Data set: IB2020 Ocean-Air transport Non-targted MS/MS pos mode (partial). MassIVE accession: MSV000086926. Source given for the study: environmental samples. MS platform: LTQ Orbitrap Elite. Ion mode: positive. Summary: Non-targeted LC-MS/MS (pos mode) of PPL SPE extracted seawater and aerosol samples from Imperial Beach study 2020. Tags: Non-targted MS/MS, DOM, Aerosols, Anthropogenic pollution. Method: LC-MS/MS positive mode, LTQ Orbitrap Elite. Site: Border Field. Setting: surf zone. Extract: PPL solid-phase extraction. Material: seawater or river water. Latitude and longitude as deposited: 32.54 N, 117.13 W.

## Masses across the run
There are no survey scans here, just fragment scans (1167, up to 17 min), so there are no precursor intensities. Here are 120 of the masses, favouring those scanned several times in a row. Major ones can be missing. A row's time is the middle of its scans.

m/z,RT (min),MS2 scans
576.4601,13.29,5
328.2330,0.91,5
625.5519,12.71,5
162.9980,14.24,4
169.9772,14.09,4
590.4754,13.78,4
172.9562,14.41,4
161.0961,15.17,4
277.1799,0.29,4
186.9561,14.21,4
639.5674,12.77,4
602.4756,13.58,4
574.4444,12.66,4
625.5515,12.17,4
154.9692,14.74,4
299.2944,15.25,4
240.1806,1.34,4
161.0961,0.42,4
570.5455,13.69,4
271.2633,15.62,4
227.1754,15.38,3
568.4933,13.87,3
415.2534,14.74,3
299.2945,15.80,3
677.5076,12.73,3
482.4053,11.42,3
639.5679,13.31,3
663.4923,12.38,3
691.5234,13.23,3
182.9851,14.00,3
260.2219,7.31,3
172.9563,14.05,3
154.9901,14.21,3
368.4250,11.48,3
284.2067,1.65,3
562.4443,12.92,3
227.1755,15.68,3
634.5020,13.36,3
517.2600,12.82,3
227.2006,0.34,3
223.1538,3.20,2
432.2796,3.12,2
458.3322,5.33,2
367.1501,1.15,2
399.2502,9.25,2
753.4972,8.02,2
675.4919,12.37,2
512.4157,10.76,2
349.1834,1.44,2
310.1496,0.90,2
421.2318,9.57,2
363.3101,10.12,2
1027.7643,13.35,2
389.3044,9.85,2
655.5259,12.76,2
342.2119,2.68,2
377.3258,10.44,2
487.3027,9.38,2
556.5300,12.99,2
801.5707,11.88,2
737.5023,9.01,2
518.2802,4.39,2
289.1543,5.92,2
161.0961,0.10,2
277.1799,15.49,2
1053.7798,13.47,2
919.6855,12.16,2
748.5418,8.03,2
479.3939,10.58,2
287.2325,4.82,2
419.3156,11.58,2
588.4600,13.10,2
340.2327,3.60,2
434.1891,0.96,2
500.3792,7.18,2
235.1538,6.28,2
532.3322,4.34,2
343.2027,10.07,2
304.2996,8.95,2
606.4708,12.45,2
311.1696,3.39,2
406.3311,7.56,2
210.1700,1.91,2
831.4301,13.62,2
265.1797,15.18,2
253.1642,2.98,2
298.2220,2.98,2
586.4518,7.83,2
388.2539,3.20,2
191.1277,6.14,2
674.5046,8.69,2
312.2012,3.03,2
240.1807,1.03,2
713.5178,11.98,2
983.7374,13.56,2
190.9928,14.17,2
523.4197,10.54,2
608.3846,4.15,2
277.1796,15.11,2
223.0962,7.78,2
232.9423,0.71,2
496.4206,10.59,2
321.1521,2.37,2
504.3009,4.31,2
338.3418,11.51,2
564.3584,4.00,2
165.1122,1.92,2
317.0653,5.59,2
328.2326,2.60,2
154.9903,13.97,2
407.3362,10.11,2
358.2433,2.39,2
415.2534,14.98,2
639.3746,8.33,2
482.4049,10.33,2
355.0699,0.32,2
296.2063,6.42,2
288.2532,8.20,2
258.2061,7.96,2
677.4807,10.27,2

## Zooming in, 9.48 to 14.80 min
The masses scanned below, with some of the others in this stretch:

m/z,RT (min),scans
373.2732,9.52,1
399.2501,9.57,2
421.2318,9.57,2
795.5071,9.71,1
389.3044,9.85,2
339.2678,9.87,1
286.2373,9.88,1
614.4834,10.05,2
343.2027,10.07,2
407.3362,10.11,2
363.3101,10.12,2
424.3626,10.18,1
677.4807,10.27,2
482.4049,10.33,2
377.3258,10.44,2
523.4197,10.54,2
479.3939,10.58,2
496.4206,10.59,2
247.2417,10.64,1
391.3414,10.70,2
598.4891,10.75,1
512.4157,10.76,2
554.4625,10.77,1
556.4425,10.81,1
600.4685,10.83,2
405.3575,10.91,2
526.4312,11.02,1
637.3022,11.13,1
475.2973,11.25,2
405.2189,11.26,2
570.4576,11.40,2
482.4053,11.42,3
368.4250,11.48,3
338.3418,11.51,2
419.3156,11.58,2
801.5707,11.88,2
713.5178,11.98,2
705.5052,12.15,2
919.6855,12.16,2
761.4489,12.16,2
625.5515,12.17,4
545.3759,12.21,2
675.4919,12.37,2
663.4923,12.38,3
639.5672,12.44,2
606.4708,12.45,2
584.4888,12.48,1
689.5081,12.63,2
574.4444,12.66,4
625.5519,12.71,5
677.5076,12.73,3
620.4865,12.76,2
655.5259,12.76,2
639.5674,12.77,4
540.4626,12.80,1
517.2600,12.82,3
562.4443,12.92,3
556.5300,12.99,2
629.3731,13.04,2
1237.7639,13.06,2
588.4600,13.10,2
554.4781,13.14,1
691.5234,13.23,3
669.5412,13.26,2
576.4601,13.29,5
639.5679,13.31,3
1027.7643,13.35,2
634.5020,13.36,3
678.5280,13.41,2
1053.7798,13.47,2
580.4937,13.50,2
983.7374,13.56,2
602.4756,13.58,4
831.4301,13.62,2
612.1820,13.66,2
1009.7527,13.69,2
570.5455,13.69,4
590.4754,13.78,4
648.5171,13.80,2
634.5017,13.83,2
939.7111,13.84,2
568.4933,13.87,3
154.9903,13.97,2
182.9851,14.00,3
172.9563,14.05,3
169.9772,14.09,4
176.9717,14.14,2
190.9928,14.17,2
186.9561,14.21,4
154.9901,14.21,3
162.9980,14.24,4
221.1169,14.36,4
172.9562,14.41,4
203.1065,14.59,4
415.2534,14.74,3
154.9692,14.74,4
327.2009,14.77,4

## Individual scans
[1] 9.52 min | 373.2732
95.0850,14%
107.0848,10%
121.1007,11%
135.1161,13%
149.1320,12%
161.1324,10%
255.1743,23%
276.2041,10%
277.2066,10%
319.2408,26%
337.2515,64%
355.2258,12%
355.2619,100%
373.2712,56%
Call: Ion formula C24H37O3+; adduct and structure open. Class: Steroids and steroid derivatives.
Annotated peaks:
- 95.0850 C7H11+
- 107.0848 C8H11+
- 121.1007 C9H13+
- 135.1161 C10H15+
- 149.1320 C11H17+
- 161.1324 C12H17+
- 319.2408 C24H31+ (3 H2O lost)
- 337.2515 C24H33O+ (2 H2O lost)
- 355.2619 C24H35O2+ (H2O lost)
- 373.2712 C24H37O3+ precursor
Candidates for C24H38O4 [M+H-H2O]+, with the chance of each:
- 15% 3a,7k-chenodeoxy-cholic-acid, CC(CCC(=O)O)C1CCC2C3C(=O)CC4CC(O)CCC4(C)C3CCC12C
- 8% 12alpha-hydroxy-3-oxo-5beta-cholan-24-oate, CC(CCC(=O)O)C1CCC2C3CCC4CC(=O)CCC4(C)C3CC(O)C12C
- 77% something else

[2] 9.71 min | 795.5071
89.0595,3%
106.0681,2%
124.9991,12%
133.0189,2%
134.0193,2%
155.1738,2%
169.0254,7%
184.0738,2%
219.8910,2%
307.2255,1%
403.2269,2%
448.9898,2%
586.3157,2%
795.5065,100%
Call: Fragments with one fitting formula: 89.0595 C4H9O2+.

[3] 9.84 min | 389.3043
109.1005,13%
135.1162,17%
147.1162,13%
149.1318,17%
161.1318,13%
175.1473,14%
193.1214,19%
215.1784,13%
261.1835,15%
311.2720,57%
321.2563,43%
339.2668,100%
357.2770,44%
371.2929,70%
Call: Ion formula C25H41O3+; adduct and structure open. Class: Steroids and steroid derivatives.
Annotated peaks:
- 109.1005 C8H13+
- 135.1162 C10H15+
- 147.1162 C11H15+
- 149.1318 C11H17+
- 161.1318 C12H17+
- 175.1473 C13H19+
- 193.1214 C12H17O2+
- 215.1784 C16H23+
- 261.1835 C17H25O2+
- 311.2720 C23H35+ (C2H6O3 lost)
- 321.2563 C24H33+
- 339.2668 C24H35O+
- 357.2770 C24H37O2+ (CH4O lost)
- 371.2929 C25H39O2+ (H2O lost)

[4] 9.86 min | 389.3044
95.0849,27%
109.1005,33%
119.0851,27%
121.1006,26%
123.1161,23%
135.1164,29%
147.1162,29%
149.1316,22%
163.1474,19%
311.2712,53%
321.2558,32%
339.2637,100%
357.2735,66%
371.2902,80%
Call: Ion formula C25H41O3+; adduct and structure open. Class: Steroids and steroid derivatives.
Annotated peaks:
- 95.0849 C7H11+
- 109.1005 C8H13+
- 119.0851 C9H11+
- 121.1006 C9H13+
- 123.1161 C9H15+
- 135.1164 C10H15+
- 147.1162 C11H15+
- 149.1316 C11H17+
- 163.1474 C12H19+
- 311.2712 C23H35+ (C2H6O3 lost)
- 321.2558 C24H33+

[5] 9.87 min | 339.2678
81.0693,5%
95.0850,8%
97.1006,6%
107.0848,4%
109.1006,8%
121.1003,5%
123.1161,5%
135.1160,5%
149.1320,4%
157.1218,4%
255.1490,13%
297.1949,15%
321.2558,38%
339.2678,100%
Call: Ion formula C24H35O+; adduct and structure open. Possibly formed in the source.
Annotated peaks:
- 81.0693 C6H9+
- 95.0850 C7H11+
- 97.1006 C7H13+
- 107.0848 C8H11+
- 109.1006 C8H13+
- 121.1003 C9H13+
- 123.1161 C9H15+
- 135.1160 C10H15+
- 149.1320 C11H17+
- 321.2558 C24H33+ (H2O lost)
- 339.2678 C24H35O+ precursor

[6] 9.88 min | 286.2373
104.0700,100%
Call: Ion formula C16H32NO3+; adduct and structure open.
Annotated peaks:
- 104.0700 C4H10NO2+

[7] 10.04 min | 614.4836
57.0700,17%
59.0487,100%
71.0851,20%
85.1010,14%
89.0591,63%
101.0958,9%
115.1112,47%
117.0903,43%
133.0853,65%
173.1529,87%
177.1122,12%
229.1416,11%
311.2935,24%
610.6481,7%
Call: Ion C31H68NO10+, likely [M+NH4]+ of C31H64O10; structure open.
Annotated peaks:
- 57.0700 C4H9+
- 59.0487 C3H7O+
- 71.0851 C5H11+
- 85.1010 C6H13+
- 89.0591 C4H9O2+
- 101.0958 C6H13O+
- 115.1112 C7H15O+
- 117.0903 C6H13O2+
- 133.0853 C6H13O3+
- 173.1529 C10H21O2+
- 177.1122 C8H17O4+
- 229.1416 C12H21O4+
- 311.2935 C20H39O2+
Candidates for C31H64O10 [M+NH4]+, with the chance of each:
- 6% CCCCCCCCCCOCC(C)OCC(C)OCC(C)OCCOCCOCCOCCOCCOCCO
- 5% CCCCCCCCCCCCCOCCOCCOCCOCCOCCOCCOCCOCCOCCO
- 89% something else

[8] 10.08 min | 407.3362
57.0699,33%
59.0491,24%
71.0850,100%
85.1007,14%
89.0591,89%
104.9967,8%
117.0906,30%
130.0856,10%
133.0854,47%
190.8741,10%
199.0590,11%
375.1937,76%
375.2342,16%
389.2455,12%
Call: Tentatively Laureth-5, CCCCCCCCCCCCOCCOCCOCCOCCOCCO or a related isomer (C22H46O6, [M+H]+). Class: Organooxygen compounds.
Annotated peaks:
- 57.0699 C4H9+
- 59.0491 C3H7O+
- 71.0850 C5H11+
- 85.1007 C6H13+
- 117.0906 C6H13O2+
Candidates for C22H46O6 [M+H]+, with the chance of each:
- 36% Laureth-5, CCCCCCCCCCCCOCCOCCOCCOCCOCCO
- 4% CCCC(C)CCCCCCCOCCOCCOCCOCCOCCO
- 4% CCCCCCCCCCC(C)OCCOCCOCCOCCOCCO
- 3% CCCCCCCCOCCOCCOCCOCCOCCOCCCC
- 53% something else

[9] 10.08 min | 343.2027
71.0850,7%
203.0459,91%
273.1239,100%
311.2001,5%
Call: Ion C18H32O4P+, likely [M+H]+ of C18H31O4P; structure open.
Annotated peaks:
- 71.0850 C5H11+
- 203.0459 C8H12O4P+
- 273.1239 C13H22O4P+ (C5H10 lost)
Candidates for C18H31O4P [M+H]+, with the chance of each:
- 20% CCC(C)(C)c1ccc(OP(=O)(OC)OC)c(C(C)(C)CC)c1 (in silico)
- 80% something else

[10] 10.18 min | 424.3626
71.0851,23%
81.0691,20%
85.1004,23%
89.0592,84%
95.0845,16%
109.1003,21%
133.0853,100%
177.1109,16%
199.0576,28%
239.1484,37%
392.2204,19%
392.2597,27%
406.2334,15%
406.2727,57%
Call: Appears at about the same time as scan 8, and the two masses fit one molecule, C22H46O6, as [M+H]+ there and [M+NH4]+ here. [M+NH4]+ of C22H46O6; probably Laureth-5, CCCCCCCCCCCCOCCOCCOCCOCCOCCO or a near isomer.
Annotated peaks:
- 71.0851 C5H11+
- 81.0691 C6H9+
- 85.1004 C6H13+
- 95.0845 C7H11+
- 109.1003 C8H13+
- 239.1484 C10H23O6+
Candidates for C22H46O6 [M+NH4]+, with the chance of each:
- 43% Laureth-5, CCCCCCCCCCCCOCCOCCOCCOCCOCCO
- 3% CCCCCCCC(CCCC)OCCOCCOCCOCCOCCO
- 54% something else

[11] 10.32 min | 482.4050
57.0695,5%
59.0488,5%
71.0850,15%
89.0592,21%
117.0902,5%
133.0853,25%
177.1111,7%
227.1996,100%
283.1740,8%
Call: Ion C25H56NO7+, likely [M+NH4]+ of C25H52O7; structure open.
Annotated peaks:
- 57.0695 C4H9+
- 59.0488 C3H7O+
- 71.0850 C5H11+
- 117.0902 C6H13O2+
- 227.1996 C14H27O2+
- 283.1740 C12H27O7+
Candidates for C25H52O7 [M+NH4]+, with the chance of each:
- 48% CCCCCCCCCCCCCOCCOCCOCCOCCOCCOCCO
- 7% CC(C)CCCCCCCCCCOCCOCCOCCOCCOCCOCCO
- 45% something else

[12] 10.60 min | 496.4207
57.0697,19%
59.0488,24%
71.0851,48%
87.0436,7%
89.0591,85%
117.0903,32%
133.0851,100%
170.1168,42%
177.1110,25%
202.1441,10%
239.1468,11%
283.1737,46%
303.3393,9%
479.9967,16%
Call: Ion formula C26H58NO7+; adduct and structure open.
Annotated peaks:
- 57.0697 C4H9+
- 59.0488 C3H7O+
- 71.0851 C5H11+
- 87.0436 C4H7O2+
- 117.0903 C6H13O2+
- 170.1168 C9H16NO2+
- 283.1737 C12H27O7+

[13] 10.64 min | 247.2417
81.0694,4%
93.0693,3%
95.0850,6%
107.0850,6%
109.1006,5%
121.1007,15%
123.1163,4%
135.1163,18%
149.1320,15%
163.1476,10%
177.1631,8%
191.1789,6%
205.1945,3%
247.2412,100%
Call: Ion formula C18H31+; adduct and structure open.
Annotated peaks:
- 81.0694 C6H9+
- 93.0693 C7H9+
- 95.0850 C7H11+
- 107.0850 C8H11+
- 109.1006 C8H13+
- 121.1007 C9H13+
- 123.1163 C9H15+
- 135.1163 C10H15+
- 149.1320 C11H17+ (C7H14 lost)
- 163.1476 C12H19+ (C6H12 lost)
- 177.1631 C13H21+ (C5H10 lost)
- 191.1789 C14H23+ (C4H8 lost)
- 205.1945 C15H25+ (C3H6 lost)
- 247.2412 C18H31+ precursor

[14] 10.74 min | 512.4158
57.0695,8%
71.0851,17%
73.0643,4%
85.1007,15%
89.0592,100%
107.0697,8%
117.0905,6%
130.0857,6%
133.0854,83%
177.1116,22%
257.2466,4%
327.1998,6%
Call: Ion formula C26H58NO8+; adduct and structure open. Class: Organooxygen compounds.
Annotated peaks:
- 57.0695 C4H9+
- 71.0851 C5H11+
- 73.0643 C4H9O+
- 85.1007 C6H13+
- 89.0592 C4H9O2+
- 107.0697 C4H11O3+
- 117.0905 C6H13O2+
- 133.0854 C6H13O3+
- 177.1116 C8H17O4+
- 257.2466 C16H33O2+
- 327.1998 C14H31O8+

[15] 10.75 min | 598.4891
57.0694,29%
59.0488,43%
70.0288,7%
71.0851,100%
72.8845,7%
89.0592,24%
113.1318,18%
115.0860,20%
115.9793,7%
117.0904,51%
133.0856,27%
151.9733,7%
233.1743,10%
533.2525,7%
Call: Ion C31H68NO9+, likely [M+NH4]+ of C31H64O9; structure open. Class: Organooxygen compounds.
Annotated peaks:
- 57.0694 C4H9+
- 59.0488 C3H7O+
- 71.0851 C5H11+
- 113.1318 C8H17+
- 117.0904 C6H13O2+
- 233.1743 C12H25O4+
Candidates for C31H64O9 [M+NH4]+, with the chance of each:
- 6% CCCCCCCCCCCCOCC(C)OCC(C)OCC(C)OCCOCCOCCOCCOCCO
- 4% CCCCCCCCCCCOCC(C)OCC(C)OCC(C)OCC(C)OCCOCCOCCOCCO (in silico)
- 4% CCCCCCCCCCOCC(C)OCC(C)OCC(C)OCC(C)OCC(C)OCCOCCOCCO (in silico)
- 86% something else

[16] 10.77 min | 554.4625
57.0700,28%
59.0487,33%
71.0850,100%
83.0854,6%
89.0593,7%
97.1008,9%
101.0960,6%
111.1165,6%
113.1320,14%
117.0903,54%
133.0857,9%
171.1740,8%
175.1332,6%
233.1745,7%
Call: Ion C29H64NO8+, likely [M+NH4]+ of C29H60O8; structure open.
Annotated peaks:
- 57.0700 C4H9+
- 59.0487 C3H7O+
- 71.0850 C5H11+
- 83.0854 C6H11+
- 97.1008 C7H13+
- 101.0960 C6H13O+
- 111.1165 C8H15+
- 113.1320 C8H17+
- 117.0903 C6H13O2+
- 171.1740 C11H23O+
- 233.1745 C12H25O4+
Candidates for C29H60O8 [M+NH4]+, with the chance of each:
- 14% CCCCCCCCOCC(C)OCC(C)OCC(C)OCC(C)OCC(C)OCC(C)OCC(C)O (in silico)
- 6% CCCCC(CC)COCC(C)OCC(C)OCC(C)OCC(C)OCC(C)OCC(C)OCC(C)O (in silico)
- 80% something else

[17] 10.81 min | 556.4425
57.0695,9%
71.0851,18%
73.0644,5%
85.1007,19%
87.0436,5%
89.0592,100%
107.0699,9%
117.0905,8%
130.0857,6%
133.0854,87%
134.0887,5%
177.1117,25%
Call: Ion formula C28H62NO9+; adduct and structure open.
Annotated peaks:
- 57.0695 C4H9+
- 71.0851 C5H11+
- 73.0644 C4H9O+
- 85.1007 C6H13+
- 87.0436 C4H7O2+
- 89.0592 C4H9O2+
- 107.0699 C4H11O3+
- 117.0905 C6H13O2+
- 133.0854 C6H13O3+
- 177.1117 C8H17O4+

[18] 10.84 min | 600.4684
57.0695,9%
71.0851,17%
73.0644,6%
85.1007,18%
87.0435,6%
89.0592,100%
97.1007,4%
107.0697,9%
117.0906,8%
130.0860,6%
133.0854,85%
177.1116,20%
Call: Ion formula C30H66NO10+; adduct and structure open. Class: Organooxygen compounds.
Annotated peaks:
- 57.0695 C4H9+
- 71.0851 C5H11+
- 73.0644 C4H9O+
- 85.1007 C6H13+
- 87.0435 C4H7O2+
- 89.0592 C4H9O2+
- 97.1007 C7H13+
- 107.0697 C4H11O3+
- 117.0906 C6H13O2+
- 133.0854 C6H13O3+
- 177.1116 C8H17O4+

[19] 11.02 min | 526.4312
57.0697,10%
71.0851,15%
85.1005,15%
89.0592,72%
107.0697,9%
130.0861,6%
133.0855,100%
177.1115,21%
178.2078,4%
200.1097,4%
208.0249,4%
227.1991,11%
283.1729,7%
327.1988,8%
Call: Ion C27H60NO8+, likely [M+NH4]+ of C27H56O8; structure open. Class: Organooxygen compounds.
Annotated peaks:
- 57.0697 C4H9+
- 71.0851 C5H11+
- 85.1005 C6H13+
- 107.0697 C4H11O3+
- 227.1991 C14H27O2+
- 283.1729 C12H27O7+
- 327.1988 C14H31O8+
Candidates for C27H56O8 [M+NH4]+, with the chance of each:
- 51% CCCCCCCCCCCCCOCCOCCOCCOCCOCCOCCOCCO
- 4% CC(C)CCCCCCCCCCOCCOCCOCCOCCOCCOCCOCCO
- 45% something else

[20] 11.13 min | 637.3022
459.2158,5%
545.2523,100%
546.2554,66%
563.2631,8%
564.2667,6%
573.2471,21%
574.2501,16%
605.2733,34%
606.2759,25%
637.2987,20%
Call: Ion C37H41N4O6+, likely [M+H]+ of C37H40N4O6; structure open. Class: Tetrapyrroles and derivatives.
Annotated peaks:
- 545.2523 C34H33N4O3+ (C3H8O3 lost)
- 546.2554 C31H36N3O6+ (C6H5N lost)
- 563.2631 C34H35N4O4+ (C3H6O2 lost)
- 573.2471 C35H33N4O4+
- 605.2733 C36H37N4O5+ (CH4O lost)
- 637.2987 C37H41N4O6+ precursor
Candidates for C37H40N4O6 [M+H]+, with the chance of each:
- 33% C=Cc1c(C)c2cc3[nH]c(cc4nc(c(CC(=O)OC)c5nc(cc1[nH]2)C(C)=C5C(=O)OC)C(CCC(=O)OC)C4C)c(C)c3C=C
- 3% C=Cc1cc2cc3[nH]c(cc4nc(cc5nc(cc1[nH]2)C(C)=C5CCC(=O)OC)C(CCC(=O)OC)=C4C)c(C)c3CCC(=O)OC
- 64% something else

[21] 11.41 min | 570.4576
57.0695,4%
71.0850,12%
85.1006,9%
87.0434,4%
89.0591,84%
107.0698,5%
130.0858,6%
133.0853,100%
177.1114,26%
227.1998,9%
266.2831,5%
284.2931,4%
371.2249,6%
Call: Ion formula C29H64NO9+; adduct and structure open. Class: Organooxygen compounds.
Annotated peaks:
- 57.0695 C4H9+
- 71.0850 C5H11+
- 85.1006 C6H13+
- 87.0434 C4H7O2+
- 89.0591 C4H9O2+
- 107.0698 C4H11O3+
- 133.0853 C6H13O3+
- 177.1114 C8H17O4+
- 227.1998 C14H27O2+
- 266.2831 C18H36N+
- 284.2931 C18H38NO+
- 371.2249 C16H35O9+

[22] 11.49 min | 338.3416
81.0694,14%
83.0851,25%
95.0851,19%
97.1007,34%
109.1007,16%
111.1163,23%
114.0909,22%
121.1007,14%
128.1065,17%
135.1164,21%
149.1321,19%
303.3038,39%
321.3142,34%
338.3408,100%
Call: [M+H]+ of FA 22:1 amide, C22H43NO; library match, given at the level the spectrum supports. (fatty acid amide).
Annotated peaks:
- 81.0694 C6H9+
- 83.0851 C6H11+
- 95.0851 C7H11+
- 97.1007 C7H13+
- 109.1007 C8H13+
- 111.1163 C8H15+
- 114.0909 C6H12NO+
- 121.1007 C9H13+
- 128.1065 C7H14NO+
- 135.1164 C10H15+
- 149.1321 C11H17+
- 303.3038 C22H39+ (H2O + NH3 lost)
- 321.3142 C22H41O+ (NH3 lost)
- 338.3408 C22H44NO+ precursor

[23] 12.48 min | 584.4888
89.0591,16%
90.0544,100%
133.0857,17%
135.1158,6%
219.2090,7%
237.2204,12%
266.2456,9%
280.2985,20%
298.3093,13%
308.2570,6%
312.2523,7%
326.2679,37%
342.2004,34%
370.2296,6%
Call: Best ion formula, uncertain: C34H66NO6+. This spectrum alone may not be enough to confirm it.
Annotated peaks:
- 90.0544 C3H8NO2+
- 135.1158 C10H15+
- 219.2090 C16H27+
- 237.2204 C16H29O+
- 280.2985 C19H38N+
- 298.3093 C19H40NO+
- 308.2570 C19H34NO2+
- 312.2523 C18H34NO3+
- 326.2679 C19H36NO3+

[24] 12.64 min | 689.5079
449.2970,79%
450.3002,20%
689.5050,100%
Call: Ion C38H70N2NaO7+, likely [M+Na]+ of C38H70N2O7; structure open. Class: Carboxylic acids and derivatives.
Annotated peaks:
- 449.2970 C23H42N2NaO5+
- 689.5050 C38H70N2NaO7+ precursor

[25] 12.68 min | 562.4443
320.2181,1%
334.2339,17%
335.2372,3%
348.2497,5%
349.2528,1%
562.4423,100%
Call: Ion C32H61NNaO5+, likely [M+Na]+ of C32H61NO5; structure open.
Annotated peaks:
- 320.2181 C17H31NNaO3+
- 334.2339 C18H33NNaO3+
- 348.2497 C19H35NNaO3+
- 562.4423 C32H61NNaO5+ precursor
Candidates for C32H61NO5 [M+Na]+, with the chance of each:
- 14% 2-(8-tetradecanoyloxyhexadecanoylamino)acetic acid, CCCCCCCCCCCCCC(=O)OC(CCCCCCCC)CCCCCCC(=O)NCC(=O)O
- 7% CC(C)CCCCCCCCCCC(=O)OC(CCCCCCCCCCC(C)C)CC(=O)NCC(=O)O
- 6% CCCCCCCCCCCCCC(=O)OC(CCCCCCCCCCCCC)CC(=O)NCC(=O)O (in silico)
- 73% something else

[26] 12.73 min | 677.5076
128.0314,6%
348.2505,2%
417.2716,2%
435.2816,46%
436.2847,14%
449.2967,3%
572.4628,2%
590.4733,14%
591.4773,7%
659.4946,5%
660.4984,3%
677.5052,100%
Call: Ion C37H70N2NaO7+, likely [M+Na]+ of C37H70N2O7; structure open.
Annotated peaks:
- 128.0314 C3H7NNaO3+
- 417.2716 C22H38N2NaO4+
- 435.2816 C22H40N2NaO5+
- 449.2967 C23H42N2NaO5+
- 659.4946 C37H68N2NaO6+ (H2O lost)
- 677.5052 C37H70N2NaO7+ precursor
Candidates for C37H70N2O7 [M+Na]+, with the chance of each:
- 48% CC(C)CCCCCCCCCCCC(=O)OC(CCCCCCCCCCCC(C)C)CC(=O)NCC(=O)NC(CO)C(=O)O
- 7% NAGlySer 15:0/17:0, CCCCCCCCCCCCCCC(=O)OC(CCCCCCCC)CCCCCCCC(=O)NCC(=O)NC(CO)C(=O)O
- 5% CCCC(C)CCCCCCCCCC(CC(=O)NCC(=O)NC(CO)C(=O)O)OC(=O)CCCCCCCCCCCC(C)C
- 40% something else

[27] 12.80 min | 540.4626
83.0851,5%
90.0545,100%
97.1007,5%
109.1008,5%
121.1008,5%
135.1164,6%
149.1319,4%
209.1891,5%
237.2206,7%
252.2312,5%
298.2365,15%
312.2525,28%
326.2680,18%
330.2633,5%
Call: Ion formula C32H62NO5+; adduct and structure open. Class: Carboxylic acids and derivatives.
Annotated peaks:
- 83.0851 C6H11+
- 90.0545 C3H8NO2+
- 97.1007 C7H13+
- 109.1008 C8H13+
- 121.1008 C9H13+
- 135.1164 C10H15+
- 149.1319 C11H17+
- 209.1891 C14H25O+
- 237.2206 C16H29O+
- 252.2312 C16H30NO+
- 298.2365 C17H32NO3+
- 312.2525 C18H34NO3+
- 326.2680 C19H36NO3+
- 330.2633 C18H36NO4+

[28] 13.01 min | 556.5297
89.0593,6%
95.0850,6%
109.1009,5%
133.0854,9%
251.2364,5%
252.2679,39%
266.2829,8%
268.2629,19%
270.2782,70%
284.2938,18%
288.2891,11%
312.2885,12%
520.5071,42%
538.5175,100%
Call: Ion C34H70NO4+, likely [M+H]+ of C34H69NO4; structure open. Class: Sphingolipids.
Annotated peaks:
- 95.0850 C7H11+
- 109.1009 C8H13+
- 251.2364 C17H31O+
- 252.2679 C17H34N+
- 266.2829 C18H36N+
- 268.2629 C17H34NO+
- 270.2782 C17H36NO+
- 284.2938 C18H38NO+
- 288.2891 C17H38NO2+
- 312.2885 C19H38NO2+
- 520.5071 C34H66NO2+ (2 H2O lost)
- 538.5175 C34H68NO3+ (H2O lost)

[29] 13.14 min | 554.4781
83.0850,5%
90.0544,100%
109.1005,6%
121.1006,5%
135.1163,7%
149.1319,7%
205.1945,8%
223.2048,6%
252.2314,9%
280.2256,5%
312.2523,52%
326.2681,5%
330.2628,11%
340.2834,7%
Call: Ion formula C33H64NO5+; adduct and structure open.
Annotated peaks:
- 83.0850 C6H11+
- 90.0544 C3H8NO2+
- 109.1005 C8H13+
- 121.1006 C9H13+
- 135.1163 C10H15+
- 149.1319 C11H17+
- 205.1945 C15H25+
- 223.2048 C15H27O+
- 252.2314 C16H30NO+
- 280.2256 C17H30NO2+
- 312.2523 C18H34NO3+
- 326.2681 C19H36NO3+
- 330.2628 C18H36NO4+
- 340.2834 C20H38NO3+

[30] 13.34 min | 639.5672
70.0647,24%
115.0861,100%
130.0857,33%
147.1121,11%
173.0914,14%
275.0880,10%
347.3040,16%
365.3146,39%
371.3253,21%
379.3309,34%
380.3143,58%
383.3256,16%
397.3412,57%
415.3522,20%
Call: Tentatively 5-amino-2-(7-icosanoyloxytridecanoylamino)pentanoic acid, CCCCCCCCCCCCCCCCCCCC(=O)OC(CCCCCC)CCCCCC(=O)NC(CCCN)C(=O)O or a related isomer (C38H74N2O5, [M+H]+). Class: Carboxylic acids and derivatives.
Annotated peaks:
- 70.0647 C4H8N+
- 115.0861 C5H11N2O+
- 130.0857 C6H12NO2+
- 147.1121 C6H15N2O2+
- 173.0914 C7H13N2O3+
- 347.3040 C22H39N2O+
- 365.3146 C22H41N2O2+
- 371.3253 C21H43N2O3+
- 379.3309 C23H43N2O2+
- 380.3143 C23H42NO3+
- 383.3256 C22H43N2O3+
- 397.3412 C23H45N2O3+
- 415.3522 C23H47N2O4+

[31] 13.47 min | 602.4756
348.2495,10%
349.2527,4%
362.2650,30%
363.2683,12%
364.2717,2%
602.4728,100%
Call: Ion C35H65NNaO5+, likely [M+Na]+ of C35H65NO5; structure open. Class: Carboxylic acids and derivatives.
Annotated peaks:
- 348.2495 C19H35NNaO3+
- 362.2650 C20H37NNaO3+
- 602.4728 C35H65NNaO5+ precursor
Candidates for C35H65NO5 [M+Na]+, with the chance of each:
- 13% COC(=O)CNC(=O)CC(CCCCCCCCCCCC(C)C)OC(=O)CCC=CCCCCCCCC(C)C
- 12% 2-[9-[(Z)-pentadec-9-enoyl]oxyoctadecanoylamino]acetic acid, CCCCCC=CCCCCCCCC(=O)OC(CCCCCCCCC)CCCCCCCC(=O)NCC(=O)O
- 7% CC(C)CCCCCCCC=CCCC(=O)OC(CCCCCCCCCCCCC(C)C)CC(=O)NCC(=O)O (in silico)
- 68% something else

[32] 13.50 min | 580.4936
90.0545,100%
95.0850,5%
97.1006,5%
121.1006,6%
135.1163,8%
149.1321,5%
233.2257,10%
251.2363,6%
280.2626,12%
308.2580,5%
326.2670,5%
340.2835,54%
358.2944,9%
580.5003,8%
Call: Ion formula C35H66NO5+; adduct and structure open. Class: Carboxylic acids and derivatives.
Annotated peaks:
- 90.0545 C3H8NO2+
- 95.0850 C7H11+
- 97.1006 C7H13+
- 121.1006 C9H13+
- 135.1163 C10H15+
- 149.1321 C11H17+
- 233.2257 C17H29+
- 251.2363 C17H31O+
- 280.2626 C18H34NO+
- 308.2580 C19H34NO2+
- 326.2670 C19H36NO3+
- 340.2835 C20H38NO3+
- 358.2944 C20H40NO4+

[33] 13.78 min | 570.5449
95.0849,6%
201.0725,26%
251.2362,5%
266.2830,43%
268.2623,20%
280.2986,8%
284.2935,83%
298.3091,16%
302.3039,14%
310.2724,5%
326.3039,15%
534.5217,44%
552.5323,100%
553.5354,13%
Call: Ion C35H72NO4+, likely [M+H]+ of C35H71NO4; structure open.
Annotated peaks:
- 95.0849 C7H11+
- 251.2362 C17H31O+
- 266.2830 C18H36N+
- 268.2623 C17H34NO+
- 280.2986 C19H38N+
- 284.2935 C18H38NO+
- 298.3091 C19H40NO+
- 302.3039 C18H40NO2+
- 310.2724 C19H36NO2+
- 326.3039 C20H40NO2+
- 534.5217 C35H68NO2+ (2 H2O lost)
- 552.5323 C35H70NO3+ (H2O lost)

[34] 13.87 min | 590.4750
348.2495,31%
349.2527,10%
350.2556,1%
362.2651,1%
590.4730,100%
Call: Ion C34H65NNaO5+, likely [M+Na]+ of C34H65NO5; structure open. Class: Carboxylic acids and derivatives.
Annotated peaks:
- 348.2495 C19H35NNaO3+
- 362.2651 C20H37NNaO3+
- 590.4730 C34H65NNaO5+ precursor

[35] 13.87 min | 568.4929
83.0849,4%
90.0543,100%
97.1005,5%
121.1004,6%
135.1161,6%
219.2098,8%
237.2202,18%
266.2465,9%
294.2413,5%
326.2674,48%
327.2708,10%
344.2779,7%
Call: Ion C34H66NO5+, likely [M+H]+ of C34H65NO5; structure open. Class: Carboxylic acids and derivatives.
Annotated peaks:
- 83.0849 C6H11+
- 90.0543 C3H8NO2+
- 97.1005 C7H13+
- 121.1004 C9H13+
- 135.1161 C10H15+
- 219.2098 C16H27+
- 237.2202 C16H29O+
- 266.2465 C17H32NO+
- 294.2413 C18H32NO2+
- 326.2674 C19H36NO3+
- 344.2779 C19H38NO4+
Candidates for C34H65NO5 [M+H]+, with the chance of each:
- 8% COC(=O)CNC(=O)CC(CCCCCCCCCCC(C)C)OC(=O)CCCCCCCCCCCC(C)C (in silico)
- 7% CCCCCCCCCCCCCC(CC(=O)NCC(=O)OC)OC(=O)CCCCCCCCCCCC(C)C (in silico)
- 85% something else

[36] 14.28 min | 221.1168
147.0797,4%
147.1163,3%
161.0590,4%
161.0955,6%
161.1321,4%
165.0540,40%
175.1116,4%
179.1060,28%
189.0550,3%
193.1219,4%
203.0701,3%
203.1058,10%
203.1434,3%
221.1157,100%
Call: Ion formula C13H17O3+; adduct and structure open.
Annotated peaks:
- 147.0797 C10H11O+ (C3H6O2 lost)
- 147.1163 C11H15+ (C2H2O3 lost)
- 161.0590 C10H9O2+ (C3H8O lost)
- 161.0955 C11H13O+ (C2H4O2 lost)
- 165.0540 C9H9O3+ (C4H8 lost)
- 175.1116 C12H15O+ (CH2O2 lost)
- 179.1060 C11H15O2+ (C2H2O lost)
- 193.1219 C12H17O2+ (CO lost)
- 203.1058 C13H15O2+ (H2O lost)
- 221.1157 C13H17O3+ precursor

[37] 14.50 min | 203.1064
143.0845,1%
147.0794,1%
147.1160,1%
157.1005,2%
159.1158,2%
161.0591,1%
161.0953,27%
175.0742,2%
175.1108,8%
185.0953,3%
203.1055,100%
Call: Ion formula C13H15O2+; adduct and structure open.
Annotated peaks:
- 143.0845 C11H11+ (C2H4O2 lost)
- 147.0794 C10H11O+ (C3H4O lost)
- 147.1160 C11H15+ (C2O2 lost)
- 157.1005 C12H13+ (CH2O2 lost)
- 159.1158 C12H15+ (CO2 lost)
- 161.0591 C10H9O2+ (C3H6 lost)
- 161.0953 C11H13O+ (C2H2O lost)
- 175.0742 C11H11O2+ (C2H4 lost)
- 175.1108 C12H15O+ (CO lost)
- 185.0953 C13H13O+ (H2O lost)
- 203.1055 C13H15O2+ precursor

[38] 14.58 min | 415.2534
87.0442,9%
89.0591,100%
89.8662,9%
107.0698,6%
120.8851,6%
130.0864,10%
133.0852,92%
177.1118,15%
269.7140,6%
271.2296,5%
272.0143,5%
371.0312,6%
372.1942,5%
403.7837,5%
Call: Nonaethylene glycol, OCCOCCOCCOCCOCCOCCOCCOCCOCCO or a close isomer (C18H38O10, [M+H]+). Class: Organooxygen compounds.
Annotated peaks:
- 87.0442 C4H7O2+
- 89.0591 C4H9O2+
- 107.0698 C4H11O3+
- 133.0852 C6H13O3+
- 177.1118 C8H17O4+
Candidates for C18H38O10 [M+H]+, with the chance of each:
- 45% Nonaethylene glycol, OCCOCCOCCOCCOCCOCCOCCOCCOCCO
- 55% something else

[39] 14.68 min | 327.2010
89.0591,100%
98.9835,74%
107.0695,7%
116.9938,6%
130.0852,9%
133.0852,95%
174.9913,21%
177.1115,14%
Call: heptaethylene glycol, OCCOCCOCCOCCOCCOCCOCCO; C14H30O8, [M+H]+. No standard was run. Class: Organooxygen compounds.
Annotated peaks:
- 89.0591 C4H9O2+ from *CCOCCO
- 107.0695 C4H11O3+ from *OCCOCCO
- 133.0852 C6H13O3+ from *CCOCCOCCO
- 177.1115 C8H17O4+ from *CCOCCOCCOCCO
Candidates for C14H30O8 [M+H]+, with the chance of each:
- 93% heptaethylene glycol, OCCOCCOCCOCCOCCOCCOCCO
- 7% something else

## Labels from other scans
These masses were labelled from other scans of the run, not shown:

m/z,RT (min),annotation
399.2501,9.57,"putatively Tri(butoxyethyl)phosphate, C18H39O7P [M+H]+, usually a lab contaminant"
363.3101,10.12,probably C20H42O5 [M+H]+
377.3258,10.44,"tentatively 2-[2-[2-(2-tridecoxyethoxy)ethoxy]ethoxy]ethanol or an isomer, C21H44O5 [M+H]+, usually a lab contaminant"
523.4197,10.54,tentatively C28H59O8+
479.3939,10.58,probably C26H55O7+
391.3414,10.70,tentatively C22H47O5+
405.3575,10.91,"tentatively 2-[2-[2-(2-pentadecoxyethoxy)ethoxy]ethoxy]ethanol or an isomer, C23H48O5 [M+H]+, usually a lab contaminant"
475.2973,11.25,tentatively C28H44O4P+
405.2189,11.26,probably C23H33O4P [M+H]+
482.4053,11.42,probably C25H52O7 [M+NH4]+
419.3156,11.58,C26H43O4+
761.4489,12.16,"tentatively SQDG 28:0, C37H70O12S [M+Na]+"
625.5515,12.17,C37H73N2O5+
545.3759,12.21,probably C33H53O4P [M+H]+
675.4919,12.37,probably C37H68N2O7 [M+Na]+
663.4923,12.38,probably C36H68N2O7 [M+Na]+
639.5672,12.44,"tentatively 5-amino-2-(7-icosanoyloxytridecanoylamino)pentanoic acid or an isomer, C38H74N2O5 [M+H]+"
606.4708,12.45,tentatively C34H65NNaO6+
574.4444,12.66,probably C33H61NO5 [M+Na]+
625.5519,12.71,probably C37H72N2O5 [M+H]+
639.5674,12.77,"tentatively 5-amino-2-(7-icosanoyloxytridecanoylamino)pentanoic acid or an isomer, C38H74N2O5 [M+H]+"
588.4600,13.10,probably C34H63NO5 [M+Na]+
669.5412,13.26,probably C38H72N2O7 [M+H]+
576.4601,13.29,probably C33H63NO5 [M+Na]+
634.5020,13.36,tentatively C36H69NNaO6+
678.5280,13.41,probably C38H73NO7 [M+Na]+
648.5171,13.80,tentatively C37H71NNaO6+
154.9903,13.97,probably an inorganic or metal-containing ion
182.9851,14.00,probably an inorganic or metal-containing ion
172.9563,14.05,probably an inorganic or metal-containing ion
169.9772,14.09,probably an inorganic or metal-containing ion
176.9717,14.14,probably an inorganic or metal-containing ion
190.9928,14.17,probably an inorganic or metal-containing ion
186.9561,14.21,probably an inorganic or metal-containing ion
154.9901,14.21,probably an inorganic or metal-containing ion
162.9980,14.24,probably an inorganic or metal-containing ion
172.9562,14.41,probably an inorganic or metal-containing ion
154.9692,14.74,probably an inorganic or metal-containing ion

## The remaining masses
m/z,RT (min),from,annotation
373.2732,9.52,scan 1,C24H37O3+
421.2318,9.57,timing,"probably [M+Na]+ of the molecule that gives 399.2501 (putatively Tri(butoxyethyl)phosphate), usually a lab contaminant"
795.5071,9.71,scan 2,not assigned
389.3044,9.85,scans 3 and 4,C25H41O3+
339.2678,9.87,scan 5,C24H35O+
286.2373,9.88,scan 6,C16H32NO3+
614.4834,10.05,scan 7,probably C31H64O10 [M+NH4]+
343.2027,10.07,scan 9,probably C18H31O4P [M+H]+
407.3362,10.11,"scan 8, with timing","probably [M+H]+ of the molecule that gives 424.3626 (likely Laureth-5 or an isomer), usually a lab contaminant"
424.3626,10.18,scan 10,"likely Laureth-5 or an isomer, C22H46O6 [M+NH4]+, usually a lab contaminant"
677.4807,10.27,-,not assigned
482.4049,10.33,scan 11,probably C25H52O7 [M+NH4]+
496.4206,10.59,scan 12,C26H58NO7+
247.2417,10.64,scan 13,C18H31+
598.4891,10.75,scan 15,probably C31H64O9 [M+NH4]+
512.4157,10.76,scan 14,"C26H58NO8+, in a PEG-type series, so probably a contaminant"
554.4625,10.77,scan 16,probably C29H60O8 [M+NH4]+
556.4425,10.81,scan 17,"C28H62NO9+, in a PEG-type series, so probably a contaminant"
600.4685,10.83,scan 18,"C30H66NO10+, in a PEG-type series, so probably a contaminant"
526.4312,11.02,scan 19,probably C27H56O8 [M+NH4]+
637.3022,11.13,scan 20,probably C37H40N4O6 [M+H]+
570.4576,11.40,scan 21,C29H64NO9+
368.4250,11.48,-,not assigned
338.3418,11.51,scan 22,"putatively FA 22:1 amide, C22H43NO [M+H]+, usually a lab contaminant"
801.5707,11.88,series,"likely an ethoxylated polymer, one of a series with steps of C2H4O"
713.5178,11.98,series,"likely an ethoxylated polymer, one of a series with steps of C2H4O"
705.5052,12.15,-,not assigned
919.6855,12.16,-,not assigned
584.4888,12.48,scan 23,tentatively C34H66NO6+
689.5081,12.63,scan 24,probably C38H70N2O7 [M+Na]+
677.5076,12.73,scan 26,probably C37H70N2O7 [M+Na]+
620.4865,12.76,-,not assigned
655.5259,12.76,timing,probably [M+H]+ of the molecule that gives 677.5076 (C37H70N2O7)
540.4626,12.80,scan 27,C32H62NO5+
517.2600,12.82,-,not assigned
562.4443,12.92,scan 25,probably C32H61NO5 [M+Na]+
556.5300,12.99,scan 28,probably C34H69NO4 [M+H]+
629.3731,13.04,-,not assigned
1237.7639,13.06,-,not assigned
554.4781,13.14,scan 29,C33H64NO5+
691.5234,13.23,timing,probably [M+Na]+ of the molecule that gives 669.5412 (C38H72N2O7)
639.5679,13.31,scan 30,"tentatively 5-amino-2-(7-icosanoyloxytridecanoylamino)pentanoic acid or an isomer, C38H74N2O5 [M+H]+"
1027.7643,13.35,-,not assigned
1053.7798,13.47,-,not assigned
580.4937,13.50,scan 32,C35H66NO5+
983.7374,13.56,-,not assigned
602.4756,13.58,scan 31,probably C35H65NO5 [M+Na]+
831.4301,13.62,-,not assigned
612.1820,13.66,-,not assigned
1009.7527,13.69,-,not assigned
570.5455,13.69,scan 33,probably C35H71NO4 [M+H]+
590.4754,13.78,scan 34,probably C34H65NO5 [M+Na]+
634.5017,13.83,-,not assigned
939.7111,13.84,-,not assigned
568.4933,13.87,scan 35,probably C34H65NO5 [M+H]+
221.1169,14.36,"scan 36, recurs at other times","C13H17O3+ (perhaps background, or a peak's tail)"
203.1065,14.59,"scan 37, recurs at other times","C13H15O2+ (perhaps background, or a peak's tail)"
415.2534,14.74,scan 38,"Nonaethylene glycol or an isomer, C18H38O10 [M+H]+, usually a lab contaminant"
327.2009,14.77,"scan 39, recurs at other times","heptaethylene glycol, C14H30O8 [M+H]+, usually a lab contaminant (perhaps background, or a peak's tail)"

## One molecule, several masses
- At 9.57 min, 2 masses probably come from one molecule, putatively Tri(butoxyethyl)phosphate (C18H39O7P), usually a lab contaminant: 399.2501 [M+H]+ and 421.2318 [M+Na]+.
- At 10.18 min, 2 masses probably come from one molecule, likely Laureth-5 or an isomer (C22H46O6), usually a lab contaminant: 424.3626 [M+NH4]+ and 407.3362 [M+H]+.
- At 12.73 min, 2 masses probably come from one molecule, C37H70N2O7: 677.5076 [M+Na]+ and 655.5259 [M+H]+.
- At 13.26 min, 2 masses probably come from one molecule, C38H72N2O7: 669.5412 [M+H]+ and 691.5234 [M+Na]+.